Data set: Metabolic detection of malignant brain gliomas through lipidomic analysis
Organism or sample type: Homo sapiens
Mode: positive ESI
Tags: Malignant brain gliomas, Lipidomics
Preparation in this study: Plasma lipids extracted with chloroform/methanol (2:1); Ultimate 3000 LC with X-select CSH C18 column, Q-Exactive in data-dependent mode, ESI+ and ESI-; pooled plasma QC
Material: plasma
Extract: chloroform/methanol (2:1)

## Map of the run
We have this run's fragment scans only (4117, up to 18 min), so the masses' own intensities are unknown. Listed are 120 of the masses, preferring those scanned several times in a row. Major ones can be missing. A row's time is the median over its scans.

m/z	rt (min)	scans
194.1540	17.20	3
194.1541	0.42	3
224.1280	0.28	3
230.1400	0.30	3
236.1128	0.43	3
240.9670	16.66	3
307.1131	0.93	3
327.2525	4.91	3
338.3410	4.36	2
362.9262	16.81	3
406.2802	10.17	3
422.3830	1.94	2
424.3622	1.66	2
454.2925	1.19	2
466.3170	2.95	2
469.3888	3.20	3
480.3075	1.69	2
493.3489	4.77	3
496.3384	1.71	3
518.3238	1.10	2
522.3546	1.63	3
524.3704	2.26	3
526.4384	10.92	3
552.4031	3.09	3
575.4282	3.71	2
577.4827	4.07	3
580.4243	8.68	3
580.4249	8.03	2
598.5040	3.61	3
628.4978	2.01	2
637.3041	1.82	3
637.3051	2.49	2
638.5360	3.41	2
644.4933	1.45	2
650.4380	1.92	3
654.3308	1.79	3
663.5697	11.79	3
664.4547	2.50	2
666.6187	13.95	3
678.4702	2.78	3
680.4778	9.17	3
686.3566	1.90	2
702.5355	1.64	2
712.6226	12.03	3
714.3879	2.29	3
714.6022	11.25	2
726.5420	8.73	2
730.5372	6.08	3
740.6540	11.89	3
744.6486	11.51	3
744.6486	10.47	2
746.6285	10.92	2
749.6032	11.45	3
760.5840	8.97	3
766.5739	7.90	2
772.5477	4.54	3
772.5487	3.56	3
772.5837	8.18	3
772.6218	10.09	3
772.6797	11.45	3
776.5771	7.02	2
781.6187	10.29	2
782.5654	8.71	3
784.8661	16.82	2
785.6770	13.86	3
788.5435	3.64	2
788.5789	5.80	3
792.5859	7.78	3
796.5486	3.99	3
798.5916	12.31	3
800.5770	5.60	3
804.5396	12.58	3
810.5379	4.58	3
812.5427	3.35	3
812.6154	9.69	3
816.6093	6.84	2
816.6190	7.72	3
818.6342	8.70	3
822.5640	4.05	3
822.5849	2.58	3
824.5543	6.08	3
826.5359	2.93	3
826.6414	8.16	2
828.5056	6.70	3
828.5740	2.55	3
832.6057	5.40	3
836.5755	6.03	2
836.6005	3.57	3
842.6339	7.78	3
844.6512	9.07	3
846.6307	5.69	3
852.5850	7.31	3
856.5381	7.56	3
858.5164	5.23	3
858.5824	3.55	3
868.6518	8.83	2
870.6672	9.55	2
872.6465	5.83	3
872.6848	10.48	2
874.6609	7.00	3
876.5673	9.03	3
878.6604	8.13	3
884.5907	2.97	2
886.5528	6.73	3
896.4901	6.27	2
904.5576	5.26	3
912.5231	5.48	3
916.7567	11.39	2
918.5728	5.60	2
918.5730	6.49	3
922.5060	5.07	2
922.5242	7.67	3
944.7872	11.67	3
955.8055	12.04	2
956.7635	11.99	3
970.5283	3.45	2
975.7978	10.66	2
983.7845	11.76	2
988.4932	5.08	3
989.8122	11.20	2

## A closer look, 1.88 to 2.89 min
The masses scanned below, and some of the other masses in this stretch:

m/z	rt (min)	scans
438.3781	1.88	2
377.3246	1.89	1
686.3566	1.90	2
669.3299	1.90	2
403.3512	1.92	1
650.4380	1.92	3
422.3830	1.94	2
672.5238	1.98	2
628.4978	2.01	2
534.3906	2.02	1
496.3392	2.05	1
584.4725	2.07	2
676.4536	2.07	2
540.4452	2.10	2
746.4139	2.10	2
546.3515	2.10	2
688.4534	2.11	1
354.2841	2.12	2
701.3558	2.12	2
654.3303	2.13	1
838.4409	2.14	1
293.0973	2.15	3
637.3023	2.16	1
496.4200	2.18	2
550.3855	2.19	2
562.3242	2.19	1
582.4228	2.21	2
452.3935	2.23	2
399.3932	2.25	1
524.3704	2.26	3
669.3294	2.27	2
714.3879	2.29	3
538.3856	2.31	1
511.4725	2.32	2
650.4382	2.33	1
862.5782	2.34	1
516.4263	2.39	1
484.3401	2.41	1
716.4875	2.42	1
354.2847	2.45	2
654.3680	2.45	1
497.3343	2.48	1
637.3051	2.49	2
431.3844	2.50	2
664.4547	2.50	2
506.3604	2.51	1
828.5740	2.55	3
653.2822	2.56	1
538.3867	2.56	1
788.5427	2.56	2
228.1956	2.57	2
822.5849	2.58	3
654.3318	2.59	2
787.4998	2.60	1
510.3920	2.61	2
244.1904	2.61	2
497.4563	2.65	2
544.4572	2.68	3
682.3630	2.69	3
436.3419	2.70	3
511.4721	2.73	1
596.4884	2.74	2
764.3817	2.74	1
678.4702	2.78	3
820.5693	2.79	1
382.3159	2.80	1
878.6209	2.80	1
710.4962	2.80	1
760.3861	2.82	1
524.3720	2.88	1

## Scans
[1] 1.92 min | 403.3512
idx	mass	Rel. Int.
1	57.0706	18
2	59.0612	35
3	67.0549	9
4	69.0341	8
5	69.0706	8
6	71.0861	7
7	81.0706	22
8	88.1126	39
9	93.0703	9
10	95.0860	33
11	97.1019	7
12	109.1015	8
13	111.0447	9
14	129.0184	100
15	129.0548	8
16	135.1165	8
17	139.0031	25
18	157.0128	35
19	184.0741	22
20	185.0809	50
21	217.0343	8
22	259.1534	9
Fragments with one fitting formula: 135.1165 C10H15+, 111.0447 C6H7O2+, 109.1015 C8H13+, 97.1019 C7H13+, 95.0860 C7H11+, 93.0703 C7H9+, 88.1126 C5H14N+, 81.0706 C6H9+, 71.0861 C5H11+, 69.0706 C5H9+, 69.0341 C4H5O+, 67.0549 C5H7+, 59.0612 C2H7N2+, 57.0706 C4H9+.

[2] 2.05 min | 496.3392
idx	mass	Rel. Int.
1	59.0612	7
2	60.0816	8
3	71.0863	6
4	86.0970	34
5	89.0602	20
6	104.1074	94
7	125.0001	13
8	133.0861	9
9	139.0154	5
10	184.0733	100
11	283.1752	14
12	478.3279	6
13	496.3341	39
lysophosphatidylcholine; LPC 16:0; C24H50NO7P; [M+H]+.
Fragment ions:
  m/z 139.0154 C3H8O4P+
  m/z 125.0001 C2H6O4P+
  m/z 104.1074 C5H14NO+
  m/z 86.0970 C5H12N+
  m/z 71.0863 C5H11+
  m/z 60.0816 C3H10N+

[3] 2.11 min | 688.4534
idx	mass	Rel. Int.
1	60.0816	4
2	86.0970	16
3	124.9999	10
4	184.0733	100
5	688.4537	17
Best ion formula, uncertain: C36H67NO9P+. Class: Glycerophospholipids.
Fragment ions:
  m/z 688.4537 C36H67NO9P+ (precursor)
  m/z 124.9999 C2H6O4P+
  m/z 86.0970 C5H12N+
  m/z 60.0816 C3H10N+

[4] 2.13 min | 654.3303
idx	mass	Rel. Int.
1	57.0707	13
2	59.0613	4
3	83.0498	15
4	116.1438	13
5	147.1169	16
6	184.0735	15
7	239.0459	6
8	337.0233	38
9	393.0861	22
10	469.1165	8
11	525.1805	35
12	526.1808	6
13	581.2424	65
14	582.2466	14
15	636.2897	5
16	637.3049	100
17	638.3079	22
[M+NH4]+ of C33H50O8P2; best candidate, uncertain: CC(C)(C)c1ccc(OP2(=O)OCC3(CO2)COP(=O)(Oc2ccc(C(C)(C)C)cc2C(C)(C)C)OC3)c(C(C)(C)C)c1.
Ranked candidates for C33H50O8P2 [M+NH4]+:
  CC(C)(C)c1ccc(OP2(=O)OCC3(CO2)COP(=O)(Oc2ccc(C(C)(C)C)cc2C(C)(C)C)OC3)c(C(C)(C)C)c1 (0.63)
  not listed (0.37)
Fragment ions:
  m/z 637.3049 C33H51O8P2+ (NH3 lost)
  m/z 581.2424 C29H43O8P2+ (C4H11N lost)
  m/z 525.1805 C25H35O8P2+ (C8H19N lost)
  m/z 393.0861 C15H23O8P2+
  m/z 239.0459 C4H17O7P2+
  m/z 147.1169 C11H15+
  m/z 83.0498 C5H7O+
  m/z 57.0707 C4H9+

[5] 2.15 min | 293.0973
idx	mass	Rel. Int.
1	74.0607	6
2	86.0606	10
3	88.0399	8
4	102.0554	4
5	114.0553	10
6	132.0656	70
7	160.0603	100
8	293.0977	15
Putatively EDTA (C10H16N2O8, [M+H]+): O=C(O)CN(CCN(CC(=O)O)CC(=O)O)CC(=O)O.
Fragment ions:
  m/z 293.0977 C10H17N2O8+ (precursor)
  m/z 160.0603 C6H10NO4+ (C4H7NO4 lost)
  m/z 132.0656 C5H10NO3+ (C5H7NO5 lost)
  m/z 114.0553 C5H8NO2+ (C5H9NO6 lost)
  m/z 102.0554 C4H8NO2+ (C6H9NO6 lost)
  m/z 88.0399 C3H6NO2+
  m/z 86.0606 C4H8NO+
  m/z 74.0607 C3H8NO+

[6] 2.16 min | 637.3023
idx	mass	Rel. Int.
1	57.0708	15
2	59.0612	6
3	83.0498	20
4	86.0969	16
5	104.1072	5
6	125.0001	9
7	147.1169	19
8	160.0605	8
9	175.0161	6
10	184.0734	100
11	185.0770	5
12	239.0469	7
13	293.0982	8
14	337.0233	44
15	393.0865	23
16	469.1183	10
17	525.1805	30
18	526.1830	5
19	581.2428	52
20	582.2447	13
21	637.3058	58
Elutes with scan 4, and together they fit one molecule, C33H50O8P2, as [M+NH4]+ there and [M+H]+ here. Going by this scan only: Formula only (level 4): C23H46N6O13, [M+Na]+.
Fragment ions:
  m/z 637.3058 C23H46N6NaO13+ (precursor)
  m/z 581.2428 C19H38N6NaO13+ (C4H8 lost)
  m/z 525.1805 C15H30N6NaO13+ (C8H16 lost)
  m/z 147.1169 C11H15+
  m/z 104.1072 C5H14NO+
  m/z 86.0969 C5H12N+
  m/z 83.0498 C5H7O+
  m/z 59.0612 C2H7N2+
  m/z 57.0708 C4H9+

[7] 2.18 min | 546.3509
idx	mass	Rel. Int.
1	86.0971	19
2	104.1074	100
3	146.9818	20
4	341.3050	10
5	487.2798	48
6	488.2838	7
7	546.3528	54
Composition C26H54NNaO7P+; not identified further. Class: Glycerophospholipids.
Fragment ions:
  m/z 546.3528 C26H54NNaO7P+ (precursor)
  m/z 487.2798 C23H45NaO7P+ (C3H9N lost)
  m/z 341.3050 C21H41O3+
  m/z 146.9818 C2H5NaO4P+
  m/z 104.1074 C5H14NO+
  m/z 86.0971 C5H12N+

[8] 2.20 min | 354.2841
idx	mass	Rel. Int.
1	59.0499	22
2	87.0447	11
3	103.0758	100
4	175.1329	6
Likely formula C17H36O6 ([M+NH4]+, ion C17H40NO6+). Class: Organooxygen compounds.
Ranked candidates for C17H36O6 [M+NH4]+:
  CCCCOCCOCCOCOCCOCCOCCCC (0.42)
  not listed (0.58)
Fragment ions:
  m/z 175.1329 C9H19O3+
  m/z 103.0758 C5H11O2+
  m/z 87.0447 C4H7O2+
  m/z 59.0499 C3H7O+

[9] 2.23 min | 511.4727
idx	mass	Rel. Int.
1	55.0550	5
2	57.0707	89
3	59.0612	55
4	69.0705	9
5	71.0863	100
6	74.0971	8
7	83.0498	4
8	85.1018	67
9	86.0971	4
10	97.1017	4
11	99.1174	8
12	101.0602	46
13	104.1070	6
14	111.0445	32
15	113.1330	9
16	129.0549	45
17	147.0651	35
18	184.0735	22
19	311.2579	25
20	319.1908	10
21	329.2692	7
Composition C32H63O4+; not identified further. Class: Fatty Acyls.
Fragment ions:
  m/z 329.2692 C19H37O4+ (C13H26 lost)
  m/z 311.2579 C19H35O3+
  m/z 147.0651 C6H11O4+
  m/z 129.0549 C6H9O3+
  m/z 113.1330 C8H17+
  m/z 111.0445 C6H7O2+
  m/z 101.0602 C5H9O2+
  m/z 99.1174 C7H15+
  m/z 97.1017 C7H13+
  m/z 85.1018 C6H13+
  m/z 83.0498 C5H7O+
  m/z 71.0863 C5H11+
  m/z 69.0705 C5H9+
  m/z 57.0707 C4H9+
  m/z 55.0550 C4H7+

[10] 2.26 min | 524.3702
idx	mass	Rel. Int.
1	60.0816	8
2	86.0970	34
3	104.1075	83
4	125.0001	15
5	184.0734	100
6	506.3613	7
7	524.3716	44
[M+H]+ of LPC 18:0, C26H54NO7P (rule-based lipid annotation). The spectrum gives chain length, not branching or attachment site.
Fragment ions:
  m/z 524.3716 C26H55NO7P+ (precursor)
  m/z 506.3613 C26H53NO6P+ (H2O lost)
  m/z 125.0001 C2H6O4P+
  m/z 104.1075 C5H14NO+
  m/z 86.0970 C5H12N+
  m/z 60.0816 C3H10N+

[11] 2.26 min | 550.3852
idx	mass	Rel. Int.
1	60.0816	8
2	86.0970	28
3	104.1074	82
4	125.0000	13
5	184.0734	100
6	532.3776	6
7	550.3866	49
[M+H]+ of LPC 20:1, C28H56NO7P (rule-based lipid annotation). The chain is known only by its carbons and double bonds.
Fragment ions:
  m/z 550.3866 C28H57NO7P+ (precursor)
  m/z 532.3776 C28H55NO6P+ (H2O lost)
  m/z 125.0000 C2H6O4P+
  m/z 104.1074 C5H14NO+
  m/z 86.0970 C5H12N+
  m/z 60.0816 C3H10N+

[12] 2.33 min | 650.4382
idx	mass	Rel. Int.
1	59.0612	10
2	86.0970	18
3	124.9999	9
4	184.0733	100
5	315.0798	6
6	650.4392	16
A weak lead: PC 25:1;O, C33H65NO9P, [M]+.
Fragment ions:
  m/z 650.4392 C33H65NO9P+ (precursor)
  m/z 124.9999 C2H6O4P+
  m/z 86.0970 C5H12N+

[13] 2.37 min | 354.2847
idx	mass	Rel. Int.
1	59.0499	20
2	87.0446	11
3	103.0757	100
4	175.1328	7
Likely formula C17H36O6 ([M+NH4]+, ion C17H40NO6+).
Ranked candidates for C17H36O6 [M+NH4]+:
  CCCCOCCOCCOCOCCOCCOCCCC (0.42)
  not listed (0.58)
Fragment ions:
  m/z 175.1328 C9H19O3+
  m/z 103.0757 C5H11O2+
  m/z 87.0446 C4H7O2+
  m/z 59.0499 C3H7O+

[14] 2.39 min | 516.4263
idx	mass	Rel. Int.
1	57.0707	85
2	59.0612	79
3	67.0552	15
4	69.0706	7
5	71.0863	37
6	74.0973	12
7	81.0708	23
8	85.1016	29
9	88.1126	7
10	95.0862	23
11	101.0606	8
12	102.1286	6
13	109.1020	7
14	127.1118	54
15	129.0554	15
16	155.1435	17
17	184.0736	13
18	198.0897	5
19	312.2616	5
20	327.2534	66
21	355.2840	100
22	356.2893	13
Likely formula C29H54O6 ([M+NH4]+, ion C29H58NO6+).
Fragment ions:
  m/z 355.2840 C21H39O4+ (C8H19NO2 lost)
  m/z 327.2534 C19H35O4+ (C10H23NO2 lost)
  m/z 155.1435 C10H19O+
  m/z 129.0554 C6H9O3+
  m/z 127.1118 C8H15O+
  m/z 109.1020 C8H13+
  m/z 101.0606 C5H9O2+
  m/z 95.0862 C7H11+
  m/z 85.1016 C6H13+
  m/z 81.0708 C6H9+
  m/z 71.0863 C5H11+
  m/z 69.0706 C5H9+
  m/z 67.0552 C5H7+
  m/z 57.0707 C4H9+

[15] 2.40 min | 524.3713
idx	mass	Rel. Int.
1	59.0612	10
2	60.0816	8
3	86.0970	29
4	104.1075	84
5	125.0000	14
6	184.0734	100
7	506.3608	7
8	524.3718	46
Level 3: LPC 18:0 | C26H54NO7P | [M+H]+.
Fragment ions:
  m/z 524.3718 C26H55NO7P+ (precursor)
  m/z 506.3608 C26H53NO6P+ (H2O lost)
  m/z 125.0000 C2H6O4P+
  m/z 104.1075 C5H14NO+
  m/z 86.0970 C5H12N+
  m/z 60.0816 C3H10N+

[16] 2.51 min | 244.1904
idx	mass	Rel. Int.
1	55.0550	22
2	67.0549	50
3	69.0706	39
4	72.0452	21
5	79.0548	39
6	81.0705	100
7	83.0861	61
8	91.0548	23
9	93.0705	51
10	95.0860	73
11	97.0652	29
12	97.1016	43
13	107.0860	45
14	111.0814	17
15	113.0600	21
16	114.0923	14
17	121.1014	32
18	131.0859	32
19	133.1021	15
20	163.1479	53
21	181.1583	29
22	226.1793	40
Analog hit: Brassylic acid | O=C(O)CCCCCCCCCCCC(=O)O | [M+H]+ | delta -0.9840 | +HN -O. 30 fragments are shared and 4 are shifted. So [M+H]+ of C13H25NO3. Reads as O replaced by NH (such as acid to amide). The scaffold is a hypothesis.
Fragment ions:
  m/z 163.1479 C12H19+
  m/z 131.0859 C10H11+
  m/z 121.1014 C9H13+
  m/z 114.0923 C6H12NO+ (C7H14O2 lost)
  m/z 111.0814 C7H11O+ (C6H15NO2 lost)
  m/z 107.0860 C8H11+
  m/z 97.1016 C7H13+ (C6H13NO3 lost)
  m/z 97.0652 C6H9O+ (C7H17NO2 lost)
  m/z 95.0860 C7H11+ (C6H15NO3 lost)
  m/z 93.0705 C7H9+
  m/z 91.0548 C7H7+
  m/z 83.0861 C6H11+ (C7H15NO3 lost)
  m/z 81.0705 C6H9+ (C7H17NO3 lost)
  m/z 79.0548 C6H7+
  m/z 69.0706 C5H9+ (C8H17NO3 lost)
  m/z 67.0549 C5H7+ (C8H19NO3 lost)
  m/z 55.0550 C4H7+ (C9H19NO3 lost)

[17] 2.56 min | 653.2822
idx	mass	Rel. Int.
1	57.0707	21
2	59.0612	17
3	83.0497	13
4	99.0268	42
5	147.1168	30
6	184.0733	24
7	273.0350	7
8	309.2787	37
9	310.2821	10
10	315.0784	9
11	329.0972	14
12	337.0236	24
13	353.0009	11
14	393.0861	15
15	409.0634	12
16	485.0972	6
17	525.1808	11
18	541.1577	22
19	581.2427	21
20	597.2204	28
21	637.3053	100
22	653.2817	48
Fragments with one fitting formula: 147.1168 C11H15+, 83.0497 C5H7O+, 59.0612 C2H7N2+, 57.0707 C4H9+.

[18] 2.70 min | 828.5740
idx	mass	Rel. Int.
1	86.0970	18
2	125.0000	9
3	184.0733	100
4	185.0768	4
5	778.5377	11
Best ion formula, uncertain: C45H83NO10P+.
Fragment ions:
  m/z 778.5377 C44H77NO8P+
  m/z 125.0000 C2H6O4P+
  m/z 86.0970 C5H12N+

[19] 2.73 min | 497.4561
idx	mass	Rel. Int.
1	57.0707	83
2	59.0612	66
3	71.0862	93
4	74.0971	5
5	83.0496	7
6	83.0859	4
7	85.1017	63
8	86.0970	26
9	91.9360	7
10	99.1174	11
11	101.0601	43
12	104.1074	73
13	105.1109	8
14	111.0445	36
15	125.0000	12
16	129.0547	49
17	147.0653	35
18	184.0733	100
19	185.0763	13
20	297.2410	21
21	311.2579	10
Fragments with one fitting formula: 111.0445 C6H7O2+, 104.1074 C5H14NO+, 101.0601 C5H9O2+, 99.1174 C7H15+, 86.0970 C5H12N+, 85.1017 C6H13+, 83.0496 C5H7O+, 71.0862 C5H11+, 59.0612 C2H7N2+, 57.0707 C4H9+.

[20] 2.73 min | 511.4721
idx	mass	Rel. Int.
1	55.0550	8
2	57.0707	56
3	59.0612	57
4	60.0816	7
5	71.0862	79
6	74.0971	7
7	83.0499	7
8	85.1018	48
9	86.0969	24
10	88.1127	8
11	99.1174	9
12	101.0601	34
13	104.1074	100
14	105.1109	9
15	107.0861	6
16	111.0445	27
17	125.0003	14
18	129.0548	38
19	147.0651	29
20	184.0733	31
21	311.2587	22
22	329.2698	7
Fragments with one fitting formula: 111.0445 C6H7O2+, 107.0861 C8H11+, 104.1074 C5H14NO+, 101.0601 C5H9O2+, 99.1174 C7H15+, 88.1127 C5H14N+, 86.0969 C5H12N+, 85.1018 C6H13+, 83.0499 C5H7O+, 74.0971 C4H12N+, 71.0862 C5H11+, 60.0816 C3H10N+, 59.0612 C2H7N2+, 57.0707 C4H9+, 55.0550 C4H7+.

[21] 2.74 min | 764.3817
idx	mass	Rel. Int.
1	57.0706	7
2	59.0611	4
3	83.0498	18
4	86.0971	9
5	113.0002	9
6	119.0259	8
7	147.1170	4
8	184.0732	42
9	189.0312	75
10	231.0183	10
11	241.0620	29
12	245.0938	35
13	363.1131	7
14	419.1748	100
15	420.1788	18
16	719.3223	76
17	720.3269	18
Fragments with one fitting formula: 86.0971 C5H12N+, 83.0498 C5H7O+, 57.0706 C4H9+.

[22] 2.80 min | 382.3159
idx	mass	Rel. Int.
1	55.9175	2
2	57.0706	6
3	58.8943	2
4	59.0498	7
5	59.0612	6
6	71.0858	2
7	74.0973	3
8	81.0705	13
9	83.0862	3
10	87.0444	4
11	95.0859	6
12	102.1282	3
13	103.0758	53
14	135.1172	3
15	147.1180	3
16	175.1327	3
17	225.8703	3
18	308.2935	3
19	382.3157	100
Fragments with one fitting formula: 147.1180 C11H15+, 135.1172 C10H15+, 103.0758 C5H11O2+, 102.1282 C6H16N+, 95.0859 C7H11+, 87.0444 C4H7O2+, 83.0862 C6H11+, 81.0705 C6H9+, 74.0973 C4H12N+, 59.0612 C2H7N2+, 59.0498 C3H7O+, 57.0706 C4H9+.

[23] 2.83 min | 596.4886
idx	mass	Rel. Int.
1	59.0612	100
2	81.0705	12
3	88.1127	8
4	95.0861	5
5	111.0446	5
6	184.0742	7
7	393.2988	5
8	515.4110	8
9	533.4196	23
Fragments with one fitting formula: 88.1127 C5H14N+, 81.0705 C6H9+, 59.0612 C2H7N2+.

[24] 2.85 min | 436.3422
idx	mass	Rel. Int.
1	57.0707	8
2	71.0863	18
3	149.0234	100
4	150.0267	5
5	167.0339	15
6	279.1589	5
Likely formula C26H42O4 ([M+NH4]+, ion C26H46NO4+).
Ranked candidates for C26H42O4 [M+NH4]+:
  Dinonyl phthalate, CCCCCCCCCOC(=O)c1ccccc1C(=O)OCCCCCCCCC (0.11)
  Octyl decyl phthalate, CCCCCCCCCCOC(=O)c1ccccc1C(=O)OCCCCCCCC (0.05)
  1-O-heptyl 2-O-undecyl benzene-1,2-dicarboxylate, CCCCCCCCCCCOC(=O)c1ccccc1C(=O)OCCCCCCC (0.04)
  bis(2-ethylheptyl) benzene-1,2-dicarboxylate, CCCCCC(CC)COC(=O)c1ccccc1C(=O)OCC(CC)CCCCC (0.03)
  not listed (0.77)
Fragment ions:
  m/z 279.1589 C16H23O4+ (C10H23N lost)
  m/z 167.0339 C8H7O4+
  m/z 149.0234 C8H5O3+
  m/z 71.0863 C5H11+
  m/z 57.0707 C4H9+

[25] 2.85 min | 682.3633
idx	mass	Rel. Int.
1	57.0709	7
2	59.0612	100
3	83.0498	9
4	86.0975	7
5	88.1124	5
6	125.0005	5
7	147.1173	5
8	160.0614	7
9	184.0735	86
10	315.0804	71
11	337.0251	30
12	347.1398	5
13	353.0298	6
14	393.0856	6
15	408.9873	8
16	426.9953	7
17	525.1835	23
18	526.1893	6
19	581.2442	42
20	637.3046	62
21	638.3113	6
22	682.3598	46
Fragments with one fitting formula: 147.1173 C11H15+, 88.1124 C5H14N+, 86.0975 C5H12N+, 83.0498 C5H7O+, 59.0612 C2H7N2+, 57.0709 C4H9+.

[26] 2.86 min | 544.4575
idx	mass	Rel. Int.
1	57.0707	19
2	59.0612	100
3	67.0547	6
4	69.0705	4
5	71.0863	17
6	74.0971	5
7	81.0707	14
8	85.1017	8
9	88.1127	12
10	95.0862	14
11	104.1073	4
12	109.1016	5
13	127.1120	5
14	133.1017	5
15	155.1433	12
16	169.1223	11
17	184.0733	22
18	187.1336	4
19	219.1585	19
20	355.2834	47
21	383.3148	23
Composition C31H62NO6+; not identified further. This scan alone may not settle the call.

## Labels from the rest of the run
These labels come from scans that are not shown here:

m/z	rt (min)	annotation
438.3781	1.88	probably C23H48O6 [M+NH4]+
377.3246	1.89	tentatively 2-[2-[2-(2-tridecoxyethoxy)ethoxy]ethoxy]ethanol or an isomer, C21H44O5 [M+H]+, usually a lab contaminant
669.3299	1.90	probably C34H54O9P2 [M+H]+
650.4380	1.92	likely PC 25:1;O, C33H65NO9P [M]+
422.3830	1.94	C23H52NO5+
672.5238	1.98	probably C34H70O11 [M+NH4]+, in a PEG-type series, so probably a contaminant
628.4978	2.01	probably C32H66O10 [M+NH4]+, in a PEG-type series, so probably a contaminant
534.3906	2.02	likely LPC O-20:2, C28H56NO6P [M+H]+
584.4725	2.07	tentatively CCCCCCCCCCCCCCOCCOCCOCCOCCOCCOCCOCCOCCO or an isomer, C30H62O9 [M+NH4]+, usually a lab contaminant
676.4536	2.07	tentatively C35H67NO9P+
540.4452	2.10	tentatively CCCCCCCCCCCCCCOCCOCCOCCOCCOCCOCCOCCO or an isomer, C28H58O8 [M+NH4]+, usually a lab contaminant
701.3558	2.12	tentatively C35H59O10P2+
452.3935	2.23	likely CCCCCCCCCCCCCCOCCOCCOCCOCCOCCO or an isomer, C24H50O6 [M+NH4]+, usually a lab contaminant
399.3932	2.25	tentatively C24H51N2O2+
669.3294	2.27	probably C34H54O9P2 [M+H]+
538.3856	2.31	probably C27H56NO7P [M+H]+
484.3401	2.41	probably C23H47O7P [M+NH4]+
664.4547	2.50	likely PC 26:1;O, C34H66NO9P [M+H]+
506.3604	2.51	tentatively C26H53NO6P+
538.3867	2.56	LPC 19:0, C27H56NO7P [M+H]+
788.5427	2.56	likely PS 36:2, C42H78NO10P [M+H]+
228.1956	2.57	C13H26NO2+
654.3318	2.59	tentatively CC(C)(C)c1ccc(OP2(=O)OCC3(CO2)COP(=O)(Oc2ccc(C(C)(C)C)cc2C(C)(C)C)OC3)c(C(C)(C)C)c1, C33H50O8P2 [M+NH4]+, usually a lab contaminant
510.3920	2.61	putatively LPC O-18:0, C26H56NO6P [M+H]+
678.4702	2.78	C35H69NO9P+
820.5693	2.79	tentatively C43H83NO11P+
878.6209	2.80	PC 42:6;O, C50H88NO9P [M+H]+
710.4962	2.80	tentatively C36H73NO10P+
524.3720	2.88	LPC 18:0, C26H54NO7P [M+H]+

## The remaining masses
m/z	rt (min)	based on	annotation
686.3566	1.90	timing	probably [M+NH4]+ of the molecule that gives 669.3299 (C34H54O9P2)
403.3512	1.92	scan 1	not assigned
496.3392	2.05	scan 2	LPC 16:0, C24H50NO7P [M+H]+
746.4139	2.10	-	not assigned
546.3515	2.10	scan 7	C26H54NNaO7P+
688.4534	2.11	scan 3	tentatively C36H67NO9P+
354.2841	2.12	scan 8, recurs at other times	probably C17H36O6 [M+NH4]+ (perhaps background, or a peak's tail)
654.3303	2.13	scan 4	tentatively CC(C)(C)c1ccc(OP2(=O)OCC3(CO2)COP(=O)(Oc2ccc(C(C)(C)C)cc2C(C)(C)C)OC3)c(C(C)(C)C)c1, C33H50O8P2 [M+NH4]+, usually a lab contaminant
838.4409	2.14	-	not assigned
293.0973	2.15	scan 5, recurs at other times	putatively EDTA, C10H16N2O8 [M+H]+, usually a lab contaminant (perhaps background, or a peak's tail)
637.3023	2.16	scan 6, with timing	probably C23H46N6O13 [M+Na]+, though it may just be [M+H]+ of the molecule that gives 654.3303 (C33H50O8P2), usually a lab contaminant
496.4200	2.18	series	likely an ethoxylated polymer, in a series with steps of C2H4O
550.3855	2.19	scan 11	LPC 20:1, C28H56NO7P [M+H]+
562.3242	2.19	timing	probably [M+K]+ of the molecule that gives 524.3704 (LPC 18:0)
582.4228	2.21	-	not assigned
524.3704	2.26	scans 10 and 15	LPC 18:0, C26H54NO7P [M+H]+
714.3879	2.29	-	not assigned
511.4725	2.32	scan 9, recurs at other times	C32H63O4+ (perhaps background, or a peak's tail)
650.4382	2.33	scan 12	tentatively PC 25:1;O, C33H65NO9P [M]+
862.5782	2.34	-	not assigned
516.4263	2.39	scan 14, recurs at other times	probably C29H54O6 [M+NH4]+ (perhaps background, or a peak's tail)
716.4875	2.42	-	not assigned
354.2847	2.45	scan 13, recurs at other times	probably C17H36O6 [M+NH4]+ (perhaps background, or a peak's tail)
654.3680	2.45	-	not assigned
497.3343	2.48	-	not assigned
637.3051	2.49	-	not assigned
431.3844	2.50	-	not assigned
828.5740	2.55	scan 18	tentatively C45H83NO10P+
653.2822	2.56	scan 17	not assigned
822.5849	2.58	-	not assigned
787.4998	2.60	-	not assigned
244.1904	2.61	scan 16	probably C13H25NO3 [M+H]+
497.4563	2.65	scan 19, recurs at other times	not assigned (perhaps background, or a peak's tail)
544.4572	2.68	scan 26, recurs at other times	probably C31H62NO6+ (perhaps background, or a peak's tail)
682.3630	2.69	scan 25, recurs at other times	not assigned (perhaps background, or a peak's tail)
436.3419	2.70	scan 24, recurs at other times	probably C26H42O4 [M+NH4]+ (perhaps background, or a peak's tail)
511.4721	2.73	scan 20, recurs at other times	not assigned (perhaps background, or a peak's tail)
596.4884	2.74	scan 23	not assigned
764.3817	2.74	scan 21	not assigned
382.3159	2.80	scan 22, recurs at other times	not assigned (perhaps background, or a peak's tail)
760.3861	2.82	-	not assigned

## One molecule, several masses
- At 1.90 min, 2 masses probably come from one molecule, C34H54O9P2: 669.3299 [M+H]+ and 686.3566 [M+NH4]+.
- At 2.26 min, 2 masses probably come from one molecule, LPC 18:0 (C26H54NO7P): 524.3704 [M+H]+ and 562.3242 [M+K]+.